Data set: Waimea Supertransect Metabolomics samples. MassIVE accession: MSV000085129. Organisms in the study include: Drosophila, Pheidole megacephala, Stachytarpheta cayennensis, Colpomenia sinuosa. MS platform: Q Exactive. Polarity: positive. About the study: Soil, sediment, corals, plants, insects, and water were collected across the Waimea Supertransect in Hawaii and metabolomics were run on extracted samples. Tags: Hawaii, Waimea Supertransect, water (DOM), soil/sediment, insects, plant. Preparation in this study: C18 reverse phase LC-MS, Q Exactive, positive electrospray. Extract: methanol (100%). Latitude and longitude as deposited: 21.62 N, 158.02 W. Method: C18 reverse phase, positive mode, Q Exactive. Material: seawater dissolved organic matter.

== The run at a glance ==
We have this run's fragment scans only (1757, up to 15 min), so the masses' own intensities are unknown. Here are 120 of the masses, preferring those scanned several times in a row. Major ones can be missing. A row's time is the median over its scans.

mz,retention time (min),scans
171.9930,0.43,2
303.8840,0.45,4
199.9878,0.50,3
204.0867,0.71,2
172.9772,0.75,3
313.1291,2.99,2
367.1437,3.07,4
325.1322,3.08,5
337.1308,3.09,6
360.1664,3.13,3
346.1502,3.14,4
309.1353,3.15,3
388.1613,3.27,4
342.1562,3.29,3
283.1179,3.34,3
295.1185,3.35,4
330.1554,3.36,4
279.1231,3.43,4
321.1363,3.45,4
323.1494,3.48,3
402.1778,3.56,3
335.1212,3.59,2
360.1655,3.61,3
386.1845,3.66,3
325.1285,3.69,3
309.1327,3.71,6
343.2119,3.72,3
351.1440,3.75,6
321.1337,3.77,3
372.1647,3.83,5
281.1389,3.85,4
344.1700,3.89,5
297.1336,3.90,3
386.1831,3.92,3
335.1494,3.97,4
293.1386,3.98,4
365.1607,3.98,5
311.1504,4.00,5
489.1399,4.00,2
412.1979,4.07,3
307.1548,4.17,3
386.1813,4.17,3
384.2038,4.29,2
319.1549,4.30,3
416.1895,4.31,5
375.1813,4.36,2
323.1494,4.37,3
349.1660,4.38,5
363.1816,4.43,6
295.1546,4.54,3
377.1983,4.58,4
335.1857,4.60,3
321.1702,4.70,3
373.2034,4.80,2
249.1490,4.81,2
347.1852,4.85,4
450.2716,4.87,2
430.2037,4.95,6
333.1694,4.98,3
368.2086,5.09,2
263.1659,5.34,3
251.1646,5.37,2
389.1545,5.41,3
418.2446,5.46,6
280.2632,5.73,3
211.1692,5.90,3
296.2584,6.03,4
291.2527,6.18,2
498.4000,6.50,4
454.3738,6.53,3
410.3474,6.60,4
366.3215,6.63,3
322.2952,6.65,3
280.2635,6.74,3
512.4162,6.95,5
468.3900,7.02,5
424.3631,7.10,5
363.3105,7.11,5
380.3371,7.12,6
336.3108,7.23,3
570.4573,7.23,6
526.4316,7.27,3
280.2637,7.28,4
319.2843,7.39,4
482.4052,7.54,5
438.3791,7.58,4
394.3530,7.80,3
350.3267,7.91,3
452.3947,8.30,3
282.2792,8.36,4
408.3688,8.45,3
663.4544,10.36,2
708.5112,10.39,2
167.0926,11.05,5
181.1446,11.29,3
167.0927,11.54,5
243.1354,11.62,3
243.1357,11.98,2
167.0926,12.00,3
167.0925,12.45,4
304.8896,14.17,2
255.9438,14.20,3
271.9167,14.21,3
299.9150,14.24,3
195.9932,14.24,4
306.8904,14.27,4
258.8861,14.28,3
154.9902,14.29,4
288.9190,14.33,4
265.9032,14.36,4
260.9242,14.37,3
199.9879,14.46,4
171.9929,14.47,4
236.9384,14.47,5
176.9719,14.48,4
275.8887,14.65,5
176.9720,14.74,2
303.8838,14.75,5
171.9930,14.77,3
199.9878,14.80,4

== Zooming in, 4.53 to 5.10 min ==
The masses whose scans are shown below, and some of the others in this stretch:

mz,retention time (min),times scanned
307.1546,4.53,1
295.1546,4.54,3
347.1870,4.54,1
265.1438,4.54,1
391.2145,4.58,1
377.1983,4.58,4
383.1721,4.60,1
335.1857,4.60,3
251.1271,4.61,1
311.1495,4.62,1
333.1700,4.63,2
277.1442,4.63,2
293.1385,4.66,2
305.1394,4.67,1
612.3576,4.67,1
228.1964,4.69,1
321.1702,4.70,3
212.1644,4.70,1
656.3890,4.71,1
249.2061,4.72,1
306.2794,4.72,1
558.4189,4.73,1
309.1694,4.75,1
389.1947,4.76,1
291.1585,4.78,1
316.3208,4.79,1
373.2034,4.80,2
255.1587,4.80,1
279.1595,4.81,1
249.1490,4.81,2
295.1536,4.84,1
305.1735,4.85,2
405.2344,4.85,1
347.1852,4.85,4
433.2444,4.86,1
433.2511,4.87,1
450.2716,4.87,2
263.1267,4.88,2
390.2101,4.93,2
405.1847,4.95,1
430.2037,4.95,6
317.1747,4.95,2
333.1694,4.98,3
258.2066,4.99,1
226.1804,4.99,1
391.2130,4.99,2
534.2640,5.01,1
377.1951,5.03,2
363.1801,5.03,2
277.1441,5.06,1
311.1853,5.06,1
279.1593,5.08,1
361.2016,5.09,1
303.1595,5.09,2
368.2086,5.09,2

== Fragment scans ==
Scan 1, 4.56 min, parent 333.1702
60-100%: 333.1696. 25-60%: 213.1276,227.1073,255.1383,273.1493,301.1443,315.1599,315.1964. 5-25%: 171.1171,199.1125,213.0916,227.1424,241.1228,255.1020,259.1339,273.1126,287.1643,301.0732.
Ion formula C19H25O5+; adduct and structure open. Estimated probability 1.00.
Annotated peaks: 333.1696 C19H25O5+ precursor; 315.1599 C19H23O4+ (H2O lost); 301.1443 C18H21O4+ (CH4O lost); 287.1643 C18H23O3+ (CH2O2 lost); 273.1493 C17H21O3+ (C2H4O2 lost); 273.1126 C16H17O4+ (C3H8O lost); 259.1339 C16H19O3+ (C3H6O2 lost); 255.1383 C17H19O2+ (C2H6O3 lost); 255.1020 C16H15O3+; 241.1228 C16H17O2+ (C3H8O3 lost); 227.1073 C15H15O2+; 213.1276 C15H17O+; 213.0916 C14H13O2+; 199.1125 C14H15O+; 171.1171 C13H15+

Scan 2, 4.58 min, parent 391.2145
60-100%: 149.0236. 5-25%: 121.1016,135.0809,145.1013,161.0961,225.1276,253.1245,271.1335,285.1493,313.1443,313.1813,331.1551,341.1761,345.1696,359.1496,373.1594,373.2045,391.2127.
Mass differences fit H2O to 373.2045. Ranked ion formulas (unconfirmed): C21H32N2O3P+, score 0.66. If right, neutral C21H31N2O3P, [M+H]+. If C21H32N2O3P+: assigned ions: 145.1013 C11H13+, 121.1016 C9H13+. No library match.

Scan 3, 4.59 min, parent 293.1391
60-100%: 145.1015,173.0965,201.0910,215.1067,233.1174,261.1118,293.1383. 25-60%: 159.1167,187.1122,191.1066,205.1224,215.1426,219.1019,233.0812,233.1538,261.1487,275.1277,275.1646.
Ion formula C16H21O5+; adduct and structure open. Estimated probability 1.00.
Annotated peaks: 293.1383 C16H21O5+ precursor; 275.1277 C16H19O4+ (H2O lost); 261.1118 C15H17O4+ (CH4O lost); 233.1174 C14H17O3+ (C2H4O2 lost); 233.0812 C13H13O4+ (C3H8O lost); 219.1019 C13H15O3+ (C3H6O2 lost); 215.1067 C14H15O2+ (C2H6O3 lost); 205.1224 C13H17O2+ (C3H4O3 lost); 201.0910 C13H13O2+ (C3H8O3 lost); 191.1066 C12H15O2+; 187.1122 C13H15O+; 173.0965 C12H13O+; 159.1167 C12H15+; 145.1015 C11H13+

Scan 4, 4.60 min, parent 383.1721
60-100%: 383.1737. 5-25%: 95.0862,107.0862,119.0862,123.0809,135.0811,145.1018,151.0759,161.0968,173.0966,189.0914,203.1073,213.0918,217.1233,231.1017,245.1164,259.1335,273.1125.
Likely formula C19H26O8 ([M+H]+, ion C19H27O8+). A better scan would help confirm this. Estimated probability 0.78.
Annotated peaks: 383.1737 C19H27O8+ precursor; 273.1125 C16H17O4+; 259.1335 C16H19O3+; 231.1017 C14H15O3+; 217.1233 C14H17O2+; 203.1073 C13H15O2+; 189.0914 C12H13O2+; 173.0966 C12H13O+; 161.0968 C11H13O+; 151.0759 C9H11O2+; 145.1018 C11H13+; 135.0811 C9H11O+; 123.0809 C8H11O+; 119.0862 C9H11+; 107.0862 C8H11+; 95.0862 C7H11+

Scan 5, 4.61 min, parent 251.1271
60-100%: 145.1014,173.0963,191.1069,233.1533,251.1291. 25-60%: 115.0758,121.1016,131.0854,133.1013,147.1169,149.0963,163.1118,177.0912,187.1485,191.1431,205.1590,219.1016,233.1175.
Likely formula C14H18O4 ([M+H]+, ion C14H19O4+). Estimated probability 0.83.
Annotated peaks: 251.1291 C14H19O4+ precursor; 233.1175 C14H17O3+ (H2O lost); 219.1016 C13H15O3+ (CH4O lost); 191.1069 C12H15O2+ (C2H4O2 lost); 177.0912 C11H13O2+ (C3H6O2 lost); 173.0963 C12H13O+ (C2H6O3 lost); 163.1118 C11H15O+ (C3H4O3 lost); 149.0963 C10H13O+; 147.1169 C11H15+; 145.1014 C11H13+; 133.1013 C10H13+; 131.0854 C10H11+; 121.1016 C9H13+; 115.0758 C6H11O2+

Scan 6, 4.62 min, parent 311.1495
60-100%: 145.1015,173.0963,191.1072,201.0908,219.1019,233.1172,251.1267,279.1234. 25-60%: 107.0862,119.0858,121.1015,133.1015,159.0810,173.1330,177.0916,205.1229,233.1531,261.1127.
Likely formula C16H22O6 ([M+H]+, ion C16H23O6+). Estimated probability 0.90.
Annotated peaks: 279.1234 C15H19O5+ (CH4O lost); 261.1127 C15H17O4+; 233.1172 C14H17O3+ (C2H6O3 lost); 219.1019 C13H15O3+ (C3H8O3 lost); 205.1229 C13H17O2+; 201.0908 C13H13O2+; 191.1072 C12H15O2+; 177.0916 C11H13O2+; 173.1330 C13H17+; 173.0963 C12H13O+; 159.0810 C11H11O+; 145.1015 C11H13+; 133.1015 C10H13+; 121.1015 C9H13+; 119.0858 C9H11+; 107.0862 C8H11+

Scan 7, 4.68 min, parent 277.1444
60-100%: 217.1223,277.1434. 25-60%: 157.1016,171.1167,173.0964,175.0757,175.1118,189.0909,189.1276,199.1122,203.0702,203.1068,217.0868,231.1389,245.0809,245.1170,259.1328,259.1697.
Ion formula C16H21O4+; adduct and structure open. Estimated probability 1.00.
Annotated peaks: 277.1434 C16H21O4+ precursor; 259.1328 C16H19O3+ (H2O lost); 245.1170 C15H17O3+ (CH4O lost); 231.1389 C15H19O2+ (CH2O2 lost); 217.1223 C14H17O2+ (C2H4O2 lost); 217.0868 C13H13O3+ (C3H8O lost); 203.1068 C13H15O2+ (C3H6O2 lost); 203.0702 C12H11O3+ (C4H10O lost); 199.1122 C14H15O+ (C2H6O3 lost); 189.1276 C13H17O+ (C3H4O3 lost); 189.0909 C12H13O2+ (C4H8O2 lost); 175.1118 C12H15O+; 175.0757 C11H11O2+; 173.0964 C12H13O+; 171.1167 C13H15+; 157.1016 C12H13+

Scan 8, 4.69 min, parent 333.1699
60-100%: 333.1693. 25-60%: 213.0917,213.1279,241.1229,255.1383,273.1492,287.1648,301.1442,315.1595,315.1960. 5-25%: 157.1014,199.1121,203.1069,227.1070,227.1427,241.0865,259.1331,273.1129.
Ion formula C19H25O5+; adduct and structure open. Estimated probability 1.00.
Annotated peaks: 333.1693 C19H25O5+ precursor; 315.1595 C19H23O4+ (H2O lost); 301.1442 C18H21O4+ (CH4O lost); 287.1648 C18H23O3+ (CH2O2 lost); 273.1492 C17H21O3+ (C2H4O2 lost); 273.1129 C16H17O4+ (C3H8O lost); 259.1331 C16H19O3+ (C3H6O2 lost); 255.1383 C17H19O2+ (C2H6O3 lost); 241.1229 C16H17O2+ (C3H8O3 lost); 227.1070 C15H15O2+; 213.1279 C15H17O+; 213.0917 C14H13O2+; 203.1069 C13H15O2+; 199.1121 C14H15O+; 157.1014 C12H13+

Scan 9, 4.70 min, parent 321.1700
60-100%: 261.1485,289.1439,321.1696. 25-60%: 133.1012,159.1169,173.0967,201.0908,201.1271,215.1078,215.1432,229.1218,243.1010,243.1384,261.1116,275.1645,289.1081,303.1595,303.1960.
Likely formula C18H24O5 ([M+H]+, ion C18H25O5+). Estimated probability 0.84.
Annotated peaks: 321.1696 C18H25O5+ precursor; 303.1595 C18H23O4+ (H2O lost); 289.1439 C17H21O4+ (CH4O lost); 275.1645 C17H23O3+ (CH2O2 lost); 261.1485 C16H21O3+ (C2H4O2 lost); 243.1384 C16H19O2+ (C2H6O3 lost); 215.1432 C15H19O+; 215.1078 C14H15O2+; 201.0908 C13H13O2+; 173.0967 C12H13O+; 159.1169 C12H15+; 133.1012 C10H13+

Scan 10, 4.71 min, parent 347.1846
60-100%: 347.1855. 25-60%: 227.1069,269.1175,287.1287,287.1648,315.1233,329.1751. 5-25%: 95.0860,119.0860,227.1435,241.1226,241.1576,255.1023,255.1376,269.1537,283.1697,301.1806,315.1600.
Ion formula C20H27O5+; adduct and structure open. Estimated probability 0.99.
Annotated peaks: 347.1855 C20H27O5+ precursor; 329.1751 C20H25O4+ (H2O lost); 315.1600 C19H23O4+ (CH4O lost); 301.1806 C19H25O3+ (CH2O2 lost); 287.1648 C18H23O3+ (C2H4O2 lost); 287.1287 C17H19O4+ (C3H8O lost); 283.1697 C19H23O2+ (CH2O2 + H2O lost); 269.1537 C18H21O2+ (C2H6O3 lost); 269.1175 C17H17O3+; 241.1226 C16H17O2+; 227.1435 C16H19O+; 227.1069 C15H15O2+; 119.0860 C9H11+; 95.0860 C7H11+

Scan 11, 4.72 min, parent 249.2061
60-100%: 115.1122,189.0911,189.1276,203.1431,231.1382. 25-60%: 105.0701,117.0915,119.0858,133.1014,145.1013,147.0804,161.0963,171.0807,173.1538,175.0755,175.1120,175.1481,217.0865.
Best ion formula, uncertain: C13H29O4+. A better scan would help confirm this. Some main peaks are unassigned, so the spectrum may be mixed.

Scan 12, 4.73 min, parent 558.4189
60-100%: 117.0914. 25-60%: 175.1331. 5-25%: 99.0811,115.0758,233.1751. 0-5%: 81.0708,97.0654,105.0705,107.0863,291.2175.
[M+NH4]+ of C27H56O10; best candidate, uncertain: PPG (9), CC(O)COC(C)COC(C)COC(C)COC(C)COC(C)COC(C)COC(C)COC(C)CO. Estimated probability 0.54. Class: Organooxygen compounds.
Ranked candidates for C27H56O10 [M+NH4]+: PPG (9), CC(O)COC(C)COC(C)COC(C)COC(C)COC(C)COC(C)COC(C)COC(C)CO (0.54); none of these (0.46)
Annotated peaks: 291.2175 C15H31O5+; 233.1751 C12H25O4+; 175.1331 C9H19O3+; 117.0914 C6H13O2+; 115.0758 C6H11O2+; 99.0811 C6H11O+; 97.0654 C6H9O+

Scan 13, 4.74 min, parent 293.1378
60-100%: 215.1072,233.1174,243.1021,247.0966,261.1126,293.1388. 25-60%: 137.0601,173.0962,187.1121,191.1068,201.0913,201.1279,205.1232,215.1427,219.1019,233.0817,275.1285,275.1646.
Ion formula C16H21O5+; adduct and structure open. Estimated probability 1.00.
Annotated peaks: 293.1388 C16H21O5+ precursor; 275.1285 C16H19O4+ (H2O lost); 261.1126 C15H17O4+ (CH4O lost); 247.0966 C14H15O4+ (C2H6O lost); 243.1021 C15H15O3+; 233.1174 C14H17O3+ (C2H4O2 lost); 233.0817 C13H13O4+ (C3H8O lost); 219.1019 C13H15O3+ (C3H6O2 lost); 215.1072 C14H15O2+ (C2H6O3 lost); 205.1232 C13H17O2+ (C3H4O3 lost); 201.1279 C14H17O+ (C2H4O4 lost); 201.0913 C13H13O2+ (C3H8O3 lost); 191.1068 C12H15O2+; 187.1121 C13H15O+; 173.0962 C12H13O+; 137.0601 C8H9O2+

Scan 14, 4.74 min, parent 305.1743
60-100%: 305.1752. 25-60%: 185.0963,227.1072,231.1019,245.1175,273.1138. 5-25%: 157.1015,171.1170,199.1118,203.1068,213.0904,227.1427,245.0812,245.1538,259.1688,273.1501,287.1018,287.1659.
Ion formula C18H25O4+; adduct and structure open. Estimated probability 1.00.
Annotated peaks: 305.1752 C18H25O4+ precursor; 287.1659 C18H23O3+ (H2O lost); 273.1501 C17H21O3+ (CH4O lost); 245.1538 C16H21O2+ (C2H4O2 lost); 245.1175 C15H17O3+ (C3H8O lost); 231.1019 C14H15O3+ (C4H10O lost); 227.1072 C15H15O2+; 203.1068 C13H15O2+; 199.1118 C14H15O+; 185.0963 C13H13O+; 171.1170 C13H15+; 157.1015 C12H13+

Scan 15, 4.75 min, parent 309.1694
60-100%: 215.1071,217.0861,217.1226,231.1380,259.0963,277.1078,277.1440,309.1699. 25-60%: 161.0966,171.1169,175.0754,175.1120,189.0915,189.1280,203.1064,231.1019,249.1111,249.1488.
Best ion formula, uncertain: C17H25O5+. Estimated probability 0.89.
Annotated peaks: 309.1699 C17H25O5+ precursor; 277.1440 C16H21O4+ (CH4O lost); 249.1488 C15H21O3+ (C2H4O2 lost); 231.1380 C15H19O2+ (C2H6O3 lost); 231.1019 C14H15O3+; 217.1226 C14H17O2+ (C3H8O3 lost); 215.1071 C14H15O2+; 203.1064 C13H15O2+; 189.1280 C13H17O+; 189.0915 C12H13O2+; 175.1120 C12H15O+; 175.0754 C11H11O2+; 171.1169 C13H15+; 161.0966 C11H13O+

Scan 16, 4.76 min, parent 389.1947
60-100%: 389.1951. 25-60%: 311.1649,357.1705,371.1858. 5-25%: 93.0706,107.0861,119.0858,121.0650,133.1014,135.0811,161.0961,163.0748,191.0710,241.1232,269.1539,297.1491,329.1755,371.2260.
Best ion formula, uncertain: C22H29O6+. Estimated probability 0.77.
Annotated peaks: 389.1951 C22H29O6+ precursor; 371.1858 C22H27O5+ (H2O lost); 357.1705 C21H25O5+ (CH4O lost); 329.1755 C20H25O4+ (C2H4O2 lost); 311.1649 C20H23O3+ (C2H6O3 lost); 297.1491 C19H21O3+ (C3H8O3 lost); 269.1539 C18H21O2+; 241.1232 C16H17O2+; 191.0710 C11H11O3+; 161.0961 C11H13O+; 135.0811 C9H11O+; 133.1014 C10H13+; 121.0650 C8H9O+; 119.0858 C9H11+; 107.0861 C8H11+; 93.0706 C7H9+

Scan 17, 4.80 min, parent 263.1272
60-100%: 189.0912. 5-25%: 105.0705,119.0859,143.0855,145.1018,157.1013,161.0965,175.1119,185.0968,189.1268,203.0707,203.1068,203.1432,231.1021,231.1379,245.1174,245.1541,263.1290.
Ion formula C15H19O4+; adduct and structure open. Estimated probability 1.00.
Annotated peaks: 263.1290 C15H19O4+ precursor; 245.1174 C15H17O3+ (H2O lost); 231.1021 C14H15O3+ (CH4O lost); 203.1068 C13H15O2+ (C2H4O2 lost); 203.0707 C12H11O3+ (C3H8O lost); 189.0912 C12H13O2+ (C3H6O2 lost); 185.0968 C13H13O+ (C2H6O3 lost); 175.1119 C12H15O+ (C3H4O3 lost); 161.0965 C11H13O+; 157.1013 C12H13+; 145.1018 C11H13+; 143.0855 C11H11+; 119.0859 C9H11+; 105.0705 C8H9+

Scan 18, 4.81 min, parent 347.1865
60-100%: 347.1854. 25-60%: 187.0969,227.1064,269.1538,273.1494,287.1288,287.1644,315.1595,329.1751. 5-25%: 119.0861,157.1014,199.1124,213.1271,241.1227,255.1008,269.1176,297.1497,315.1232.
Ion formula C20H27O5+; adduct and structure open. Estimated probability 1.00.
Annotated peaks: 347.1854 C20H27O5+ precursor; 329.1751 C20H25O4+ (H2O lost); 315.1595 C19H23O4+ (CH4O lost); 297.1497 C19H21O3+; 287.1644 C18H23O3+ (C2H4O2 lost); 287.1288 C17H19O4+ (C3H8O lost); 273.1494 C17H21O3+ (C3H6O2 lost); 269.1538 C18H21O2+ (C2H6O3 lost); 269.1176 C17H17O3+; 241.1227 C16H17O2+; 227.1064 C15H15O2+; 199.1124 C14H15O+; 187.0969 C9H15O4+; 157.1014 C12H13+; 119.0861 C9H11+

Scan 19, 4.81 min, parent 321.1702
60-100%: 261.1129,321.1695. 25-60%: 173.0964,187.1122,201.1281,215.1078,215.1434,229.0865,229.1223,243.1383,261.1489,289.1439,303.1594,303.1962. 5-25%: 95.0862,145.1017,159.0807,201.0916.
Ion formula C18H25O5+; adduct and structure open. Estimated probability 0.99.
Annotated peaks: 321.1695 C18H25O5+ precursor; 303.1594 C18H23O4+ (H2O lost); 289.1439 C17H21O4+ (CH4O lost); 261.1489 C16H21O3+ (C2H4O2 lost); 261.1129 C15H17O4+ (C3H8O lost); 243.1383 C16H19O2+ (C2H6O3 lost); 229.1223 C15H17O2+ (C3H8O3 lost); 215.1434 C15H19O+; 215.1078 C14H15O2+; 201.1281 C14H17O+; 201.0916 C13H13O2+; 187.1122 C13H15O+; 173.0964 C12H13O+; 159.0807 C11H11O+; 145.1017 C11H13+; 95.0862 C7H11+

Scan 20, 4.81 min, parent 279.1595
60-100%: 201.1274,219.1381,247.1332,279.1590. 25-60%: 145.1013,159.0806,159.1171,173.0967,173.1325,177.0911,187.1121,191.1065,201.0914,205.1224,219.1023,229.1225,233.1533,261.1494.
Ion formula C16H23O4+; adduct and structure open. Estimated probability 1.00.
Annotated peaks: 279.1590 C16H23O4+ precursor; 261.1494 C16H21O3+ (H2O lost); 247.1332 C15H19O3+ (CH4O lost); 233.1533 C15H21O2+ (CH2O2 lost); 229.1225 C15H17O2+; 219.1381 C14H19O2+ (C2H4O2 lost); 219.1023 C13H15O3+ (C3H8O lost); 205.1224 C13H17O2+ (C3H6O2 lost); 201.1274 C14H17O+ (C2H6O3 lost); 201.0914 C13H13O2+; 191.1065 C12H15O2+ (C4H8O2 lost); 187.1121 C13H15O+ (C3H8O3 lost); 177.0911 C11H13O2+; 173.1325 C13H17+; 173.0967 C12H13O+; 159.1171 C12H15+; 159.0806 C11H11O+; 145.1013 C11H13+

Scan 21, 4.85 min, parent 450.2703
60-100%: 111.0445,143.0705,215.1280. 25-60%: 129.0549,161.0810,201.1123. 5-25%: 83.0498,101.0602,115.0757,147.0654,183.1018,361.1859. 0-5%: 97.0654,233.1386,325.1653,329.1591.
Likely formula C21H36O9 ([M+NH4]+, ion C21H40NO9+). Estimated probability 0.98.
Annotated peaks: 361.1859 C17H29O8+ (C4H11NO lost); 233.1386 C11H21O5+; 215.1280 C11H19O4+; 201.1123 C10H17O4+; 183.1018 C10H15O3+; 161.0810 C7H13O4+; 147.0654 C6H11O4+; 143.0705 C7H11O3+; 129.0549 C6H9O3+; 115.0757 C6H11O2+; 111.0445 C6H7O2+; 101.0602 C5H9O2+; 97.0654 C6H9O+; 83.0498 C5H7O+

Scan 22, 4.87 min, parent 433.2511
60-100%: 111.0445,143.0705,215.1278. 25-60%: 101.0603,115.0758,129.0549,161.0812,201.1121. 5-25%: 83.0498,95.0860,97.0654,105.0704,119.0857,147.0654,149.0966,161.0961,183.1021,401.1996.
Ranked ion formulas (unconfirmed): C25H38O4P+, score 0.79. If right, neutral C25H37O4P, [M+H]+. If C25H38O4P+: fragments: 161.0961 C11H13O+, 149.0966 C10H13O+, 119.0857 C9H11+, 105.0704 C8H9+, 97.0654 C6H9O+, 95.0860 C7H11+, 83.0498 C5H7O+. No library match.

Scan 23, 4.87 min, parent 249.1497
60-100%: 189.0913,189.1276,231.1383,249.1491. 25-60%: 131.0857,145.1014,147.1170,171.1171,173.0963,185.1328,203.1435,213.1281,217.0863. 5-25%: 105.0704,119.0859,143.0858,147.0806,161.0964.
Ion formula C15H21O3+; adduct and structure open. Estimated probability 1.00.
Annotated peaks: 249.1491 C15H21O3+ precursor; 231.1383 C15H19O2+ (H2O lost); 213.1281 C15H17O+ (2 H2O lost); 203.1435 C14H19O+ (CH2O2 lost); 189.1276 C13H17O+ (C2H4O2 lost); 189.0913 C12H13O2+ (C3H8O lost); 185.1328 C14H17+ (CH2O2 + H2O lost); 173.0963 C12H13O+ (C3H8O2 lost); 171.1171 C13H15+ (C2H6O3 lost); 161.0964 C11H13O+ (C4H8O2 lost); 147.1170 C11H15+; 147.0806 C10H11O+; 145.1014 C11H13+; 143.0858 C11H11+; 131.0857 C10H11+; 119.0859 C9H11+; 105.0704 C8H9+

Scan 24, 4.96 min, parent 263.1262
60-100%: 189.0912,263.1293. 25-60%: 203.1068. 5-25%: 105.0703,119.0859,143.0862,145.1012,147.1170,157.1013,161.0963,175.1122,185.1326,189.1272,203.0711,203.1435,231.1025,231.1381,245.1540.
Ion formula C15H19O4+; adduct and structure open. Estimated probability 1.00.
Annotated peaks: 263.1293 C15H19O4+ precursor; 231.1025 C14H15O3+ (CH4O lost); 203.1068 C13H15O2+ (C2H4O2 lost); 203.0711 C12H11O3+ (C3H8O lost); 189.1272 C13H17O+ (C2H2O3 lost); 189.0912 C12H13O2+ (C3H6O2 lost); 185.1326 C14H17+ (CH2O4 lost); 175.1122 C12H15O+ (C3H4O3 lost); 161.0963 C11H13O+; 157.1013 C12H13+; 147.1170 C11H15+; 145.1012 C11H13+; 143.0862 C11H11+; 119.0859 C9H11+; 105.0703 C8H9+

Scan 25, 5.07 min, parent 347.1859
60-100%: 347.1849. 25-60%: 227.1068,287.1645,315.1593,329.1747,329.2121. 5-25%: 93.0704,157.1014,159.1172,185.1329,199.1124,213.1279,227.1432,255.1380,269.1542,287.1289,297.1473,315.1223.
Ion formula C20H27O5+; adduct and structure open. Estimated probability 0.99.
Annotated peaks: 347.1849 C20H27O5+ precursor; 329.1747 C20H25O4+ (H2O lost); 315.1593 C19H23O4+ (CH4O lost); 287.1645 C18H23O3+ (C2H4O2 lost); 287.1289 C17H19O4+ (C3H8O lost); 269.1542 C18H21O2+ (C2H6O3 lost); 255.1380 C17H19O2+ (C3H8O3 lost); 227.1432 C16H19O+; 227.1068 C15H15O2+; 213.1279 C15H17O+; 199.1124 C14H15O+; 185.1329 C14H17+; 159.1172 C12H15+; 157.1014 C12H13+; 93.0704 C7H9+

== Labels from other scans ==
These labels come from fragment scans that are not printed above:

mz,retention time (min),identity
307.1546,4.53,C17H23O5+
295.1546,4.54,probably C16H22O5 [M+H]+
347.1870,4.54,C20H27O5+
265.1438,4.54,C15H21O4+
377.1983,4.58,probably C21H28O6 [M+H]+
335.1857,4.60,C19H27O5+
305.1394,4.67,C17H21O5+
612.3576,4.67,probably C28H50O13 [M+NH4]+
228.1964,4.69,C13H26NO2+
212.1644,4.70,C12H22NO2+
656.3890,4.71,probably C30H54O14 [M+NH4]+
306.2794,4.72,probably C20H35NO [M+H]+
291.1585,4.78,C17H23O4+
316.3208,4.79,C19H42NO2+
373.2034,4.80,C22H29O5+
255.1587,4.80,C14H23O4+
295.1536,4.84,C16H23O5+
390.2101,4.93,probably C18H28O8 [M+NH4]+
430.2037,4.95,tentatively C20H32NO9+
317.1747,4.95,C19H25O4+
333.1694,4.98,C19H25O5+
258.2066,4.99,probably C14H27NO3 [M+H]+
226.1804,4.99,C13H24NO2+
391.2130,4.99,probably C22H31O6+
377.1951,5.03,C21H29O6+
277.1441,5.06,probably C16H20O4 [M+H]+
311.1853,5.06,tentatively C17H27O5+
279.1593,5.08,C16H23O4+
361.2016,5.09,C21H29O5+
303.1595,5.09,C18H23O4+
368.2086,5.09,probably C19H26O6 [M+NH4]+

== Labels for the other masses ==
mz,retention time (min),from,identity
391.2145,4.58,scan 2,no label
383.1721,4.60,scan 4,probably C19H26O8 [M+H]+
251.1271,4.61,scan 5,probably C14H18O4 [M+H]+
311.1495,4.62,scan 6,probably C16H22O6 [M+H]+
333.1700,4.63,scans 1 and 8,C19H25O5+
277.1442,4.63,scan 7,C16H21O4+
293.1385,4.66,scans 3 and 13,C16H21O5+
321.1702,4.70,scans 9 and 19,probably C18H24O5 [M+H]+
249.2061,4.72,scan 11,tentatively C13H29O4+ (the spectrum may be mixed)
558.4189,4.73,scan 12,"tentatively PPG (9), C27H56O10 [M+NH4]+, usually a lab contaminant"
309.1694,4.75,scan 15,tentatively C17H25O5+
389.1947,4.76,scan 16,tentatively C22H29O6+
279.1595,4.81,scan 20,C16H23O4+
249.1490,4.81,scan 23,C15H21O3+
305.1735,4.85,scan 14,C18H25O4+
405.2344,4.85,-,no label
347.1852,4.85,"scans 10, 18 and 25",C20H27O5+
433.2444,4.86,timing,probably [M+H]+ of the molecule that gives 450.2716 (C21H36O9)
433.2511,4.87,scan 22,no label
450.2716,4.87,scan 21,probably C21H36O9 [M+NH4]+
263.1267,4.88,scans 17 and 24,C15H19O4+
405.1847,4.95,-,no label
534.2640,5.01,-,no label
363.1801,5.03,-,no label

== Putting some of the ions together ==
- At 4.87 min, 2 masses probably come from one molecule, C21H36O9: 450.2716 [M+NH4]+ and 433.2444 [M+H]+.